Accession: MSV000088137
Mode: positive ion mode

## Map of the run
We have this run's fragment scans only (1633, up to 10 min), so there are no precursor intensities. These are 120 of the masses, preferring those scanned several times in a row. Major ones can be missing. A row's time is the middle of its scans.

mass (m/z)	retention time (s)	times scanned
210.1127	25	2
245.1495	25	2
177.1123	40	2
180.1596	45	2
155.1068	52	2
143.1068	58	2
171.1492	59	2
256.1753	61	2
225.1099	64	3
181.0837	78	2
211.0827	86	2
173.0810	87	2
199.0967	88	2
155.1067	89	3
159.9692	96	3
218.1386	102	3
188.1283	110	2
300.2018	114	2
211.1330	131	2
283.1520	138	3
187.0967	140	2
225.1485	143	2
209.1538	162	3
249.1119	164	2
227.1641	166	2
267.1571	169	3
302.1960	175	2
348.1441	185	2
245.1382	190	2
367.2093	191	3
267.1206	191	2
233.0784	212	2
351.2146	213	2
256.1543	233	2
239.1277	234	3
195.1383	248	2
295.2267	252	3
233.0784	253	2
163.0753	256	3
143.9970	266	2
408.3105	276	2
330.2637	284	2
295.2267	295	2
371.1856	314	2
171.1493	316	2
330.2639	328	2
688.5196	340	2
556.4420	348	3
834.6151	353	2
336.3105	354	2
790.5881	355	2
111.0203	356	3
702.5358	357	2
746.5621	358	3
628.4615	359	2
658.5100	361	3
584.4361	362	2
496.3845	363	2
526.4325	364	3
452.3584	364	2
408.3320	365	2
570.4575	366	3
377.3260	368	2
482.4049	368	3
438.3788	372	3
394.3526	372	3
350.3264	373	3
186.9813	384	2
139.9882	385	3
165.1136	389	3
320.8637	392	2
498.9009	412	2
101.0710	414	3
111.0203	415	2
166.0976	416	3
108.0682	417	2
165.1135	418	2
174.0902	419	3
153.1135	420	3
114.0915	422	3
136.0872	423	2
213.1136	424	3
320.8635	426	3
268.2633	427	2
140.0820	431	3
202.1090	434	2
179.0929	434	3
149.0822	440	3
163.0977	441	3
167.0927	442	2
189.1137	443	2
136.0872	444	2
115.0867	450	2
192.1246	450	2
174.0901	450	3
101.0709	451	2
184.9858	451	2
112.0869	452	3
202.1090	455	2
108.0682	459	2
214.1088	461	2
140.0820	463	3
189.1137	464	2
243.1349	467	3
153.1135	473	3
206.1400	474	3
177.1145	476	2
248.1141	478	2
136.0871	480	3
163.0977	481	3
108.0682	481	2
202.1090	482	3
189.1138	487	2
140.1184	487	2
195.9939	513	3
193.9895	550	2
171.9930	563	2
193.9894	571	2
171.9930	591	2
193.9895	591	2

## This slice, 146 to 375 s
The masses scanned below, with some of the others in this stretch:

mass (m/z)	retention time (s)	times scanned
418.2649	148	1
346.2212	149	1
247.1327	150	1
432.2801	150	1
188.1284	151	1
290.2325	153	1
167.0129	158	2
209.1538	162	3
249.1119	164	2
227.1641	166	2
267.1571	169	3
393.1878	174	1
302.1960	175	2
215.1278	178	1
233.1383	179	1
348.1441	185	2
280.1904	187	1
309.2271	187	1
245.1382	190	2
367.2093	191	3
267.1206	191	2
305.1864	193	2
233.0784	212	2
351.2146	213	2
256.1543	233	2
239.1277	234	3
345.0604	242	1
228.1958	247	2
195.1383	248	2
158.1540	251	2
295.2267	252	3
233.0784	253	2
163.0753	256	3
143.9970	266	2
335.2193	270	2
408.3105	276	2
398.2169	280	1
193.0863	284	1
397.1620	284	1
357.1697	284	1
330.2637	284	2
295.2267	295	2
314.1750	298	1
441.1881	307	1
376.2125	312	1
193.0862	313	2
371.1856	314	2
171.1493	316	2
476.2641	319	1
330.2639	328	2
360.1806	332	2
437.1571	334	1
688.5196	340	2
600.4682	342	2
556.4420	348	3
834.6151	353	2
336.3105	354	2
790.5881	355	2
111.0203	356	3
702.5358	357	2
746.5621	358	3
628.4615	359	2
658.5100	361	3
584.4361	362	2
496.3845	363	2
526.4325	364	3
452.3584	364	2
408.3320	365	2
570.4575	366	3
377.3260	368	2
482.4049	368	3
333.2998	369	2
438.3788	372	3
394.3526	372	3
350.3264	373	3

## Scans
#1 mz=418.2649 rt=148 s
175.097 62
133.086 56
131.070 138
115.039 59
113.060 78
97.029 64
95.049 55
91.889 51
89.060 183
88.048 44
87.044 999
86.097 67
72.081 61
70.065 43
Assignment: Best ion formula, uncertain: C17H40NO10+.
Candidates for C17H36O10 [M+NH4]+, with the chance of each: 11% COC(O)COCCOCCOCCOCCOCCOCCOCCO; 89% none of these
Assigned peaks: 87.044 C4H7O2+; 89.060 C4H9O2+; 95.049 C6H7O+; 97.029 C5H5O2+; 113.060 C6H9O2+; 115.039 C5H7O3+; 131.070 C6H11O3+; 133.086 C6H13O3+; 175.097 C8H15O4+

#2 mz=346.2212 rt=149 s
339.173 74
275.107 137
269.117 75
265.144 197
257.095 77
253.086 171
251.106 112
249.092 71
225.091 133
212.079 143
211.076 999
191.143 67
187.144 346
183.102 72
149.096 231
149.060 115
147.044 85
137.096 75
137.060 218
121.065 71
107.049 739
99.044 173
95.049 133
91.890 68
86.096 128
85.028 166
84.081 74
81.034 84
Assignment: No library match. No confident formula. By mass alone: 149.096 C10H13O+, 137.096 C9H13O+, 137.060 C8H9O2+, 121.065 C8H9O+, 107.049 C7H7O+, 99.044 C5H7O2+, 95.049 C6H7O+, 86.096 C5H12N+, 85.028 C4H5O2+, 84.081 C5H10N+, 81.034 C5H5O+.

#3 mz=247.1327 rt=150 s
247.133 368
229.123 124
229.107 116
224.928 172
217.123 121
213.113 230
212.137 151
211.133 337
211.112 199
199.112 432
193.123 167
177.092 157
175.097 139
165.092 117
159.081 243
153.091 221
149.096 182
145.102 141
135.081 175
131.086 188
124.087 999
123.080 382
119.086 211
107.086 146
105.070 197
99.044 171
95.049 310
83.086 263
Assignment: The ion is C15H19O3+.
Assigned peaks: 83.086 C6H11+; 95.049 C6H7O+; 99.044 C5H7O2+; 105.070 C8H9+; 107.086 C8H11+; 119.086 C9H11+; 123.080 C8H11O+; 131.086 C10H11+; 135.081 C9H11O+; 145.102 C11H13+; 149.096 C10H13O+ loss of C5H6O2; 153.091 C9H13O2+ loss of C6H6O; 159.081 C11H11O+ loss of C4H8O2; 165.092 C10H13O2+ loss of C5H6O; 177.092 C11H13O2+ loss of C4H6O; 193.123 C12H17O2+ loss of C3H2O; 199.112 C14H15O+ loss of CH4O2; 211.112 C15H15O+ loss of 2 H2O; 217.123 C14H17O2+ loss of CH2O; 229.123 C15H17O2+ loss of H2O; 247.133 C15H19O3+ (precursor)

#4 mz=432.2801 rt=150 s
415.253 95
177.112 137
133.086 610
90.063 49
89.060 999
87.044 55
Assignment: [M+NH4]+ of C18H38O10, probably Nonaethylene glycol, OCCOCCOCCOCCOCCOCCOCCOCCOCCO. Likely class: Organooxygen compounds.
Candidates for C18H38O10 [M+NH4]+, with the chance of each: 88% Nonaethylene glycol, OCCOCCOCCOCCOCCOCCOCCOCCOCCO; 12% none of these
Assigned peaks: 87.044 C4H7O2+; 89.060 C4H9O2+ from *CCOCCO; 133.086 C6H13O3+ from *CCOCCOCCO; 177.112 C8H17O4+ from *CCOCCOCCOCCO; 415.253 C18H39O10+ loss of NH3

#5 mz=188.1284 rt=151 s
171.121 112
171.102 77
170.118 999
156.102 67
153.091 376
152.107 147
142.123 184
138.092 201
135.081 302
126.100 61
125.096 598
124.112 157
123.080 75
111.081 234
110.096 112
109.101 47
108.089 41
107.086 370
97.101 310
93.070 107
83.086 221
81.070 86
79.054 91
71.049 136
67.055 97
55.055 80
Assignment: Tentatively 9-amino-9-oxononanoic acid, NC(=O)CCCCCCCC(=O)O (C9H17NO3, [M+H]+). Likely class: Fatty Acyls.
Candidates for C9H17NO3 [M+H]+, with the chance of each: 51% 9-amino-9-oxononanoic acid, NC(=O)CCCCCCCC(=O)O; 7% 8-amino-7-oxononanoic acid, CC(N)C(=O)CCCCCC(=O)O; 5% 8-amino-2-methyl-8-oxooctanoic acid, CC(CCCCCC(N)=O)C(=O)O; 37% none of these
Assigned peaks: 55.055 C4H7+; 67.055 C5H7+; 71.049 C4H7O+; 79.054 C6H7+; 81.070 C6H9+; 83.086 C6H11+; 93.070 C7H9+; 97.101 C7H13+ loss of C2H5NO3; 107.086 C8H11+; 109.101 C8H13+ loss of CH5NO3; 110.096 C7H12N+ loss of C2H6O3; 111.081 C7H11O+ loss of C2H7NO2; 123.080 C8H11O+; 124.112 C8H14N+ loss of CH2O2 + H2O; 125.096 C8H13O+ loss of CH5NO2; 135.081 C9H11O+ loss of 2 H2O + NH3; 138.092 C8H12NO+; 142.123 C8H16NO+ loss of CH2O2; 152.107 C9H14NO+ loss of 2 H2O; 153.091 C9H13O2+ loss of H2O + NH3; 156.102 C8H14NO2+ loss of CH4O; 170.118 C9H16NO2+ loss of H2O; 171.102 C9H15O3+ loss of NH3

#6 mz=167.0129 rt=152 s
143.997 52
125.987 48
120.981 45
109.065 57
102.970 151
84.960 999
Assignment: Likely inorganic or metal-containing ion.

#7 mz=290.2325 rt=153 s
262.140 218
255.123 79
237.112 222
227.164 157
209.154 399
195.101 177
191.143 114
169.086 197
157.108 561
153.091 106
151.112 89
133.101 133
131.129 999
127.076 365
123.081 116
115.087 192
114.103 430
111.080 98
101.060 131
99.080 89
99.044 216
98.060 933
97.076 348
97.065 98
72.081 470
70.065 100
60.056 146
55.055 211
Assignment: Best ion formula, uncertain: C15H32NO4+.

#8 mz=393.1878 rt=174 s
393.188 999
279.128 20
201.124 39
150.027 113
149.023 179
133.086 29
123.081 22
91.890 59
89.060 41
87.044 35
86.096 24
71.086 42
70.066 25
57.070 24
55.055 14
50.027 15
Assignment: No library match. No confident formula. By mass alone: 133.086 C6H13O3+, 123.081 C8H11O+, 89.060 C4H9O2+, 87.044 C4H7O2+, 86.096 C5H12N+, 71.086 C5H11+, 70.066 C4H8N+, 57.070 C4H9+, 55.055 C4H7+. Often a marker: 133.086 (polyethylene glycol unit), 89.060 (polyethylene glycol unit); isomers are possible.

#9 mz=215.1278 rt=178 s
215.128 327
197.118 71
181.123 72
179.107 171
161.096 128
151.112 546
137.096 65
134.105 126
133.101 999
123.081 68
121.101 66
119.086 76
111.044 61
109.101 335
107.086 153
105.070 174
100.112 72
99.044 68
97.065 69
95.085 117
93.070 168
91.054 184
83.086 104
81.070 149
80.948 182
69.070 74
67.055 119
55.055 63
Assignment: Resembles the [M+H]+ spectrum of Dodecanedioic acid (O=C(O)CCCCCCCCCCC(=O)O, m/z 231.1591); the precursor differs by -CH4. (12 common, 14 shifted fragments) Ion C11H19O4+, neutral C11H18O4. The link is tentative.
Assigned peaks: 55.055 C4H7+; 67.055 C5H7+; 69.070 C5H9+; 81.070 C6H9+; 83.086 C6H11+; 91.054 C7H7+; 93.070 C7H9+; 95.085 C7H11+; 97.065 C6H9O+; 99.044 C5H7O2+; 105.070 C8H9+; 107.086 C8H11+; 109.101 C8H13+; 119.086 C9H11+; 121.101 C9H13+ loss of C2H6O4; 133.101 C10H13+; 151.112 C10H15O+ loss of CH2O2 + H2O; 161.096 C11H13O+ loss of 3 H2O; 179.107 C11H15O2+ loss of 2 H2O; 197.118 C11H17O3+ loss of H2O; 215.128 C11H19O4+ (precursor)

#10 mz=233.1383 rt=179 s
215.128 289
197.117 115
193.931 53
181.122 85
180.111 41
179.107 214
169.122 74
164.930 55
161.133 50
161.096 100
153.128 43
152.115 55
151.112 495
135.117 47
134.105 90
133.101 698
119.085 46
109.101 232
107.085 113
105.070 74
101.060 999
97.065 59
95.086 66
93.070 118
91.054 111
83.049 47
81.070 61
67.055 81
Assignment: Ion C11H21O5+, likely [M+H]+ of C11H20O5; structure open.
Candidates for C11H20O5 [M+H]+, with the chance of each: 22% 3-hydroxyundecanedioic acid, O=C(O)CCCCCCCC(O)CC(=O)O; 78% none of these
Assigned peaks: 67.055 C5H7+; 81.070 C6H9+; 83.049 C5H7O+; 91.054 C7H7+; 93.070 C7H9+; 95.086 C7H11+; 97.065 C6H9O+; 101.060 C5H9O2+; 105.070 C8H9+; 107.085 C8H11+; 109.101 C8H13+; 119.085 C9H11+; 133.101 C10H13+; 135.117 C10H15+; 151.112 C10H15O+; 153.128 C10H17O+ loss of CH4O4; 161.096 C11H13O+; 169.122 C10H17O2+ loss of CH2O2 + H2O; 179.107 C11H15O2+ loss of 3 H2O; 197.117 C11H17O3+ loss of 2 H2O; 215.128 C11H19O4+ loss of H2O

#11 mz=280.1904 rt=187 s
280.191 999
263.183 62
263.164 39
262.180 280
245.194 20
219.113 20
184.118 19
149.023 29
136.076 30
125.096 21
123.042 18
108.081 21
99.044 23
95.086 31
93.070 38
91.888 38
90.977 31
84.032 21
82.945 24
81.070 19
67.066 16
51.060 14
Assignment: The ion is C16H26NO3+.
Candidates for C16H25NO3 [M+H]+, with the chance of each: 6% CC1CC2(O)C(O)C(=O)C3CCCN4CCCC2C34C1; 5% sauroine, CC1CC(O)C2(O)CC(=O)C3CCCN4CCCC2C134; 5% CC1CC23C4CCCN2CCCC3C(O)(CC4=O)C1O; 4% CC1CC2CC(=O)C3CCC[N+]4([O-])CCCC2(O)C34C1; 80% none of these
Assigned peaks: 81.070 C6H9+; 93.070 C7H9+; 95.086 C7H11+; 99.044 C5H7O2+; 108.081 C7H10N+; 125.096 C8H13O+; 136.076 C8H10NO+; 149.023 C8H5O3+; 262.180 C16H24NO2+ loss of H2O; 263.164 C16H23O3+ loss of NH3; 280.191 C16H26NO3+ (precursor)

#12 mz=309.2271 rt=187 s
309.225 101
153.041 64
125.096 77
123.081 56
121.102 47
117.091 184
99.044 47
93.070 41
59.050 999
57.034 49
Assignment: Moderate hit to PPG (5), CC(O)COC(C)COC(C)COC(C)COC(C)CO; C15H32O6 as [M+H]+. The formula is firmer than the structure. (Organic oxygen compounds / Organooxygen compounds).
Assigned peaks: 57.034 C3H5O+; 59.050 C3H7O+; 117.091 C6H13O2+; 309.225 C15H33O6+ (precursor)

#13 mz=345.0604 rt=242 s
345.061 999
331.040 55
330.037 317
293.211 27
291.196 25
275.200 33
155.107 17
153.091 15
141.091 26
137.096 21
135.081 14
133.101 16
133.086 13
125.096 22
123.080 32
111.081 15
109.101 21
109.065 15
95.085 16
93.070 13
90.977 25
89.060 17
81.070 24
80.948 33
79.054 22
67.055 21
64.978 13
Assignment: Ion C17H13O8+, likely [M+H]+ of C17H12O8; structure open.
Assigned peaks: 67.055 C5H7+; 79.054 C6H7+; 330.037 C16H10O8+•; 345.061 C17H13O8+ (precursor)

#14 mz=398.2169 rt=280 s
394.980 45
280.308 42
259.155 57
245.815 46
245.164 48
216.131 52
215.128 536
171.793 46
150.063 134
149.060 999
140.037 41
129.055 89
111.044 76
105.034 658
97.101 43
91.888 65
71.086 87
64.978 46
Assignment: Ion C20H32NO7+, likely [M+NH4]+ of C20H28O7; structure open. Likely class: Benzene and substituted derivatives.
Candidates for C20H28O7 [M+NH4]+, with the chance of each: 14% O=C(O)CCCCCCCC(=O)OCCOCCOC(=O)c1ccccc1 (in silico); 86% none of these
Assigned peaks: 71.086 C5H11+; 97.101 C7H13+; 105.034 C7H5O+; 111.044 C6H7O2+; 129.055 C6H9O3+; 149.060 C9H9O2+; 215.128 C11H19O4+; 259.155 C13H23O5+

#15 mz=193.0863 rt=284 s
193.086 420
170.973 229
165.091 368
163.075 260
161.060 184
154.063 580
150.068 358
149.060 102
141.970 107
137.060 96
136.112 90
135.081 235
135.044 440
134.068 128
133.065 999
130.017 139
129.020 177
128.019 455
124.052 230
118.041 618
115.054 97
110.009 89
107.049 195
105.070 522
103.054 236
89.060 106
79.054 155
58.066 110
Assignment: The ion is C11H13O3+. Possibly formed in the source.
Assigned peaks: 79.054 C6H7+; 103.054 C8H7+ loss of C3H6O3; 105.070 C8H9+ loss of C3H4O3; 107.049 C7H7O+ loss of C4H6O2; 115.054 C9H7+ loss of C2H6O3; 118.041 C8H6O+•; 124.052 C7H8O2+•; 133.065 C9H9O+ loss of C2H4O2; 135.044 C8H7O2+ loss of C3H6O; 135.081 C9H11O+ loss of C2H2O2; 137.060 C8H9O2+ loss of C3H4O; 149.060 C9H9O2+ loss of C2H4O; 150.068 C9H10O2+•; 154.063 C8H10O3+•; 161.060 C10H9O2+ loss of CH4O; 163.075 C10H11O2+ loss of CH2O; 165.091 C10H13O2+ loss of CO; 193.086 C11H13O3+ (precursor)

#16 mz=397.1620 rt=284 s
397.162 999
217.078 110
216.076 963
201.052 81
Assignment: C21H26O6, seen as [M+Na]+. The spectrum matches 4-[2-(2,6-dimethoxy-4-prop-2-enylphenoxy)-1-hydroxypropyl]-2-methoxyphenol, C=CCc1cc(OC)c(OC(C)C(O)c2ccc(O)c(OC)c2)c(OC)c1 (MSI level 2). Class: Lignans, neolignans and related compounds.
Assigned peaks: 201.052 C10H10NaO3+; 216.076 C11H13NaO3+•; 397.162 C21H26NaO6+ (precursor)

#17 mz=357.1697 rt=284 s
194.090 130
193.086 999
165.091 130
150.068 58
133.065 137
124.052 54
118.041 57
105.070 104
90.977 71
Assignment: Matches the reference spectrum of 4-[2-(2,6-dimethoxy-4-prop-2-enylphenoxy)-1-hydroxypropyl]-2-methoxyphenol. Formula C21H26O6, ion [M+H-H2O]+, structure c1(OC)cc(C(O)C(C)Oc2c(OC)cc(CC=C)cc2OC)ccc1O. Class: Lignans, neolignans and related compounds.
Assigned peaks: 105.070 C8H9+; 133.065 C9H9O+; 165.091 C10H13O2+; 193.086 C11H13O3+ from *Oc1c(OC)cc(CC=C)cc1OC

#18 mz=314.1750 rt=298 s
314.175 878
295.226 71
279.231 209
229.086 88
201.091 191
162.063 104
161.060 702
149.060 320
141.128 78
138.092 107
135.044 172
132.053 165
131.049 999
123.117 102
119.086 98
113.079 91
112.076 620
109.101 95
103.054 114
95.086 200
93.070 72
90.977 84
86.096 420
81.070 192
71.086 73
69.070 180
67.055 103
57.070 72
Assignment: The ion is C19H24NO3+. Likely class: Benzodioxoles.
Assigned peaks: 57.070 C4H9+; 67.055 C5H7+; 69.070 C5H9+; 71.086 C5H11+; 81.070 C6H9+; 86.096 C5H12N+; 93.070 C7H9+; 95.086 C7H11+; 103.054 C8H7+; 109.101 C8H13+; 112.076 C6H10NO+; 119.086 C9H11+; 123.117 C9H15+; 131.049 C9H7O+; 135.044 C8H7O2+; 138.092 C8H12NO+; 141.128 C9H17O+; 149.060 C9H9O2+; 161.060 C10H9O2+; 201.091 C13H13O2+; 229.086 C14H13O3+ loss of C5H11N; 314.175 C19H24NO3+ (precursor)

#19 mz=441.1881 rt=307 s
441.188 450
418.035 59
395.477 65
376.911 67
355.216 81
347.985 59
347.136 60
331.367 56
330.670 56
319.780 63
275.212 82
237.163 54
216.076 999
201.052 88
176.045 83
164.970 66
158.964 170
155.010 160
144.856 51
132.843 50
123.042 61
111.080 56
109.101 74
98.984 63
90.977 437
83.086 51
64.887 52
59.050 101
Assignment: Likely C=CCc1cc(OC)c(OC(C)C(O)c2cc(OC)c(OC)c(OC)c2)c(OC)c1 or a close isomer (C23H30O7, [M+Na]+).
Candidates for C23H30O7 [M+Na]+, with the chance of each: 43% C=CCc1cc(OC)c(OC(C)C(O)c2cc(OC)c(OC)c(OC)c2)c(OC)c1; 7% CC=Cc1cc(OC)c(OC(C)C(O)c2cc(OC)c(OC)c(OC)c2)c(OC)c1; 4% C=CCc1cc(OC)c(OC(CO)Cc2cc(OC)c(OC)c(OC)c2)c(OC)c1; 46% none of these
Assigned peaks: 59.050 C3H7O+; 83.086 C6H11+; 109.101 C8H13+; 111.080 C7H11O+; 123.042 C5H8NaO2+; 201.052 C10H10NaO3+; 216.076 C11H13NaO3+•; 237.163 C18H21+; 441.188 C23H30NaO7+ (precursor)

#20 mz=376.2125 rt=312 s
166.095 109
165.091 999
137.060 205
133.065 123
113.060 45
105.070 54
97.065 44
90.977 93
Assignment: Tentatively C=CCc1cc(OC)c(OC(C)Cc2ccc(O)c(OC)c2)c(OC)c1 (C21H26O5, [M+NH4]+). Likely class: Phenols.
Candidates for C21H26O5 [M+NH4]+, with the chance of each: 62% C=CCc1cc(OC)c(OC(C)Cc2ccc(O)c(OC)c2)c(OC)c1; 38% none of these
Assigned peaks: 97.065 C6H9O+; 105.070 C8H9+; 113.060 C6H9O2+; 133.065 C9H9O+; 137.060 C8H9O2+; 165.091 C10H13O2+

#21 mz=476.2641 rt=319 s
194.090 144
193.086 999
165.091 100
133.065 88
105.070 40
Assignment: Ion C26H38NO7+, likely [M+NH4]+ of C26H34O7; structure open. Likely class: Benzene and substituted derivatives.
Candidates for C26H34O7 [M+NH4]+, with the chance of each: 22% C=CCc1cc(OC)c(OC(C)C(OC(=O)CCC)c2ccc(OC)c(OC)c2)c(OC)c1 (in silico); 78% none of these
Assigned peaks: 105.070 C8H9+; 133.065 C9H9O+; 165.091 C10H13O2+; 193.086 C11H13O3+

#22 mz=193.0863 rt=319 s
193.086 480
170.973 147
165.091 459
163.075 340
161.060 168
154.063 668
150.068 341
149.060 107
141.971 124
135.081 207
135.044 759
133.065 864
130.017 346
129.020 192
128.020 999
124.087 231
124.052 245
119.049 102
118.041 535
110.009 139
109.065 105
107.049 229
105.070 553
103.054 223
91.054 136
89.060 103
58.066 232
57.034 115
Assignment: The ion is C11H13O3+. Possibly formed in the source.
Assigned peaks: 57.034 C3H5O+; 91.054 C7H7+; 103.054 C8H7+ loss of C3H6O3; 105.070 C8H9+ loss of C3H4O3; 107.049 C7H7O+ loss of C4H6O2; 109.065 C7H9O+ loss of C4H4O2; 118.041 C8H6O+•; 119.049 C8H7O+ loss of C3H6O2; 124.052 C7H8O2+•; 133.065 C9H9O+ loss of C2H4O2; 135.044 C8H7O2+ loss of C3H6O; 135.081 C9H11O+ loss of C2H2O2; 149.060 C9H9O2+ loss of C2H4O; 150.068 C9H10O2+•; 154.063 C8H10O3+•; 161.060 C10H9O2+ loss of CH4O; 163.075 C10H11O2+ loss of CH2O; 165.091 C10H13O2+ loss of CO; 193.086 C11H13O3+ (precursor)

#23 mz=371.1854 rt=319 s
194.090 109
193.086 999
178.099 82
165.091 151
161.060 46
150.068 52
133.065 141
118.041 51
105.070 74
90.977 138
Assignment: [M+H-H2O]+ of C22H28O6; a weak lead is C=CCc1cc(OC)c(OC(C)C(O)c2ccc(OC)c(OC)c2)c(OC)c1 or something close to it.
Candidates for C22H28O6 [M+H-H2O]+, with the chance of each: 35% C=CCc1cc(OC)c(OC(C)C(O)c2ccc(OC)c(OC)c2)c(OC)c1; 9% C=CCc1cc(OC)c(OC(C)C(OC)c2ccc(O)c(OC)c2)c(OC)c1; 56% none of these
Assigned peaks: 105.070 C8H9+; 133.065 C9H9O+; 161.060 C10H9O2+; 165.091 C10H13O2+; 193.086 C11H13O3+

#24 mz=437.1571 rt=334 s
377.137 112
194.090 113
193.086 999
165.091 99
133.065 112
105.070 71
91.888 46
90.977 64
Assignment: Tentatively C=CCc1cc(OC)c(OC(C)C(OC(C)=O)c2ccc3c(c2)OCO3)c(OC)c1 (C23H26O7, [M+Na]+). Likely class: Benzene and substituted derivatives.
Candidates for C23H26O7 [M+Na]+, with the chance of each: 69% C=CCc1cc(OC)c(OC(C)C(OC(C)=O)c2ccc3c(c2)OCO3)c(OC)c1; 31% none of these
Assigned peaks: 105.070 C8H9+; 133.065 C9H9O+; 165.091 C10H13O2+; 193.086 C11H13O3+; 377.137 C21H22NaO5+ loss of C2H4O2

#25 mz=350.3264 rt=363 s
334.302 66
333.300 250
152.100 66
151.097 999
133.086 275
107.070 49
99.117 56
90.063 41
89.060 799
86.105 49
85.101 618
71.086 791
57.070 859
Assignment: [M+NH4]+ of C19H40O4; a weak lead is 2-[2-(2-tridecoxyethoxy)ethoxy]ethanol, CCCCCCCCCCCCCOCCOCCOCCO or something close to it. Likely class: Organooxygen compounds.
Assigned peaks: 57.070 C4H9+; 71.086 C5H11+; 85.101 C6H13+; 99.117 C7H15+; 107.070 C4H11O3+; 151.097 C6H15O4+; 333.300 C19H41O4+ loss of NH3

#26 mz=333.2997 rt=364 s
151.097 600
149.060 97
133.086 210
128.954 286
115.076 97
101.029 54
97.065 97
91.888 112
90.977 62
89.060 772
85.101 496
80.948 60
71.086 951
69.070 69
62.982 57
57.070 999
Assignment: Appears at about the same time as scan 25, and the two masses fit one molecule, C19H40O4, as [M+NH4]+ there and [M+H]+ here. So this ion is probably C19H41O4+.
Assigned peaks: 57.070 C4H9+; 69.070 C5H9+; 71.086 C5H11+; 85.101 C6H13+; 97.065 C6H9O+; 115.076 C6H11O2+; 151.097 C6H15O4+

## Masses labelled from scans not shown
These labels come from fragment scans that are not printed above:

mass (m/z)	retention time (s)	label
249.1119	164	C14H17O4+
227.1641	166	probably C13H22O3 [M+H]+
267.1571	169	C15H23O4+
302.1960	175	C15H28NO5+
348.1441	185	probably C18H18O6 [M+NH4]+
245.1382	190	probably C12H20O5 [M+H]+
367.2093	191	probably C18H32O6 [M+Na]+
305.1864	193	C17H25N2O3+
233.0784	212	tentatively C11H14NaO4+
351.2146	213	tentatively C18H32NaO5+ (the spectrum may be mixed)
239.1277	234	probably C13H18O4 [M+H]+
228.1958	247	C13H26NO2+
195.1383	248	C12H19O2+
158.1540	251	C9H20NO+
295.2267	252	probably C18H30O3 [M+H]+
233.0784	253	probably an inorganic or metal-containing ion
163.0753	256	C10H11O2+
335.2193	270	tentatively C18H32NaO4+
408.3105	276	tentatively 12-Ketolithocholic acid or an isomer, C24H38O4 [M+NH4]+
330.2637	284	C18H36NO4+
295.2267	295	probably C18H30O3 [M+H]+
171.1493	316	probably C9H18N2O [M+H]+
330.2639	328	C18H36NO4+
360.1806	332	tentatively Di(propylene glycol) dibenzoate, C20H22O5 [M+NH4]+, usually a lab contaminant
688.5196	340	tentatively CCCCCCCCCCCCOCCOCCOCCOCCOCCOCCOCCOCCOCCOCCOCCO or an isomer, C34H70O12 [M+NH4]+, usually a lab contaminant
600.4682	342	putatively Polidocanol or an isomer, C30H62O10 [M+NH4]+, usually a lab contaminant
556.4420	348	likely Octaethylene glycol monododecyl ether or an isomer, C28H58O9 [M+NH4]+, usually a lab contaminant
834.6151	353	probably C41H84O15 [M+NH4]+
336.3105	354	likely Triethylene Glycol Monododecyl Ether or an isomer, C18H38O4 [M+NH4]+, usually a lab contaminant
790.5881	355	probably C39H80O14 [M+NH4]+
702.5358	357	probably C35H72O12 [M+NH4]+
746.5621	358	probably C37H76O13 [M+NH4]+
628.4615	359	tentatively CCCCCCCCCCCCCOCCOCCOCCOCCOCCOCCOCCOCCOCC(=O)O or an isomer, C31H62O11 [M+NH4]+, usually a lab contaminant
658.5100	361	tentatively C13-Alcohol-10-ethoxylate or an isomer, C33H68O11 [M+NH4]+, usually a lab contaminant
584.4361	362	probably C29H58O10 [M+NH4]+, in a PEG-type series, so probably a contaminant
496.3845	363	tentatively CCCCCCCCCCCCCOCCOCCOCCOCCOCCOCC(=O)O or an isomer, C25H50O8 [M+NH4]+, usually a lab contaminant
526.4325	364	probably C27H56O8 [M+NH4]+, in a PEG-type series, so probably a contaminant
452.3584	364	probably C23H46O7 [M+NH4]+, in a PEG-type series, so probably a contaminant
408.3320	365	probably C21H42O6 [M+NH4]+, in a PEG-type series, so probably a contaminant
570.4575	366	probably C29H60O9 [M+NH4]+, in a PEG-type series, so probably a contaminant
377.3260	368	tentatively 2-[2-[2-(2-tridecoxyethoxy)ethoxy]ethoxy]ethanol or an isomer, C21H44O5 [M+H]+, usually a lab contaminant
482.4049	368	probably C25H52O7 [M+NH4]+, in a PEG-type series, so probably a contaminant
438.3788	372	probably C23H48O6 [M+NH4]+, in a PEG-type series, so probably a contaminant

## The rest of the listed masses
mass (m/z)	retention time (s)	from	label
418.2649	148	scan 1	tentatively C17H40NO10+
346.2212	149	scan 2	unknown
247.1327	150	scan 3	C15H19O3+
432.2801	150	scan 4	likely Nonaethylene glycol, C18H38O10 [M+NH4]+, usually a lab contaminant
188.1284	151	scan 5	tentatively 9-amino-9-oxononanoic acid, C9H17NO3 [M+H]+
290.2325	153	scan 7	tentatively C15H32NO4+
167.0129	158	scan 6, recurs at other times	probably an inorganic or metal-containing ion (perhaps background, or a peak's tail)
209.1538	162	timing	probably [M+H-H2O]+ of the molecule that gives 227.1641 (C13H22O3)
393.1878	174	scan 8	unknown
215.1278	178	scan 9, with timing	probably [M+H-H2O]+ of the molecule that gives 233.1383 (C11H20O5)
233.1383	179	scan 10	probably C11H20O5 [M+H]+
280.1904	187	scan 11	C16H26NO3+
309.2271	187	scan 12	tentatively PPG (5) or an isomer, C15H32O6 [M+H]+, usually a lab contaminant
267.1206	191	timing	probably [M+Na]+ of the molecule that gives 245.1382 (C12H20O5)
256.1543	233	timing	probably [M+NH4]+ of the molecule that gives 239.1277 (C13H18O4)
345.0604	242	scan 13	probably C17H12O8 [M+H]+
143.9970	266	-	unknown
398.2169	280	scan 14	probably C20H28O7 [M+NH4]+
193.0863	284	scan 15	C11H13O3+
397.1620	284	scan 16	putatively 4-[2-(2,6-dimethoxy-4-prop-2-enylphenoxy)-1-hydroxypropyl]-2-methoxyphenol, C21H26O6 [M+Na]+
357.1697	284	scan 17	putatively 4-[2-(2,6-dimethoxy-4-prop-2-enylphenoxy)-1-hydroxypropyl]-2-methoxyphenol, C21H26O6 [M+H-H2O]+
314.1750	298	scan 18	C19H24NO3+
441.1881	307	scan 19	likely C=CCc1cc(OC)c(OC(C)C(O)c2cc(OC)c(OC)c(OC)c2)c(OC)c1 or an isomer, C23H30O7 [M+Na]+
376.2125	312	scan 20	tentatively C=CCc1cc(OC)c(OC(C)Cc2ccc(O)c(OC)c2)c(OC)c1, C21H26O5 [M+NH4]+
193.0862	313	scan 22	C11H13O3+
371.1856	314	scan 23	tentatively C=CCc1cc(OC)c(OC(C)C(O)c2ccc(OC)c(OC)c2)c(OC)c1 or an isomer, C22H28O6 [M+H-H2O]+
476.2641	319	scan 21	probably C26H34O7 [M+NH4]+
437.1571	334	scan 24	tentatively C=CCc1cc(OC)c(OC(C)C(OC(C)=O)c2ccc3c(c2)OCO3)c(OC)c1, C23H26O7 [M+Na]+
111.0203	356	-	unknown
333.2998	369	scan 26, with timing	probably [M+H]+ of the molecule that gives 350.3264 (tentatively 2-[2-(2-tridecoxyethoxy)ethoxy]ethanol or an isomer), usually a lab contaminant
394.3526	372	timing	probably [M+NH4]+ of the molecule that gives 377.3260 (C21H44O5), usually a lab contaminant
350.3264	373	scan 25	tentatively 2-[2-(2-tridecoxyethoxy)ethoxy]ethanol or an isomer, C19H40O4 [M+NH4]+, usually a lab contaminant

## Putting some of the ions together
- At 166 s, 2 masses probably come from one molecule, C13H22O3: 227.1641 [M+H]+ and 209.1538 [M+H-H2O]+.
- At 179 s, 2 masses probably come from one molecule, C11H20O5: 233.1383 [M+H]+ and 215.1278 [M+H-H2O]+.
- At 190 s, 2 masses probably come from one molecule, C12H20O5: 245.1382 [M+H]+ and 267.1206 [M+Na]+.
- At 234 s, 2 masses probably come from one molecule, C13H18O4: 239.1277 [M+H]+ and 256.1543 [M+NH4]+.
- At 368 s, 2 masses probably come from one molecule, tentatively 2-[2-[2-(2-tridecoxyethoxy)ethoxy]ethoxy]ethanol or an isomer (C21H44O5), usually a lab contaminant: 377.3260 [M+H]+ and 394.3526 [M+NH4]+.
- At 373 s, 2 masses probably come from one molecule, tentatively 2-[2-(2-tridecoxyethoxy)ethoxy]ethanol or an isomer (C19H40O4), usually a lab contaminant: 350.3264 [M+NH4]+ and 333.2998 [M+H]+.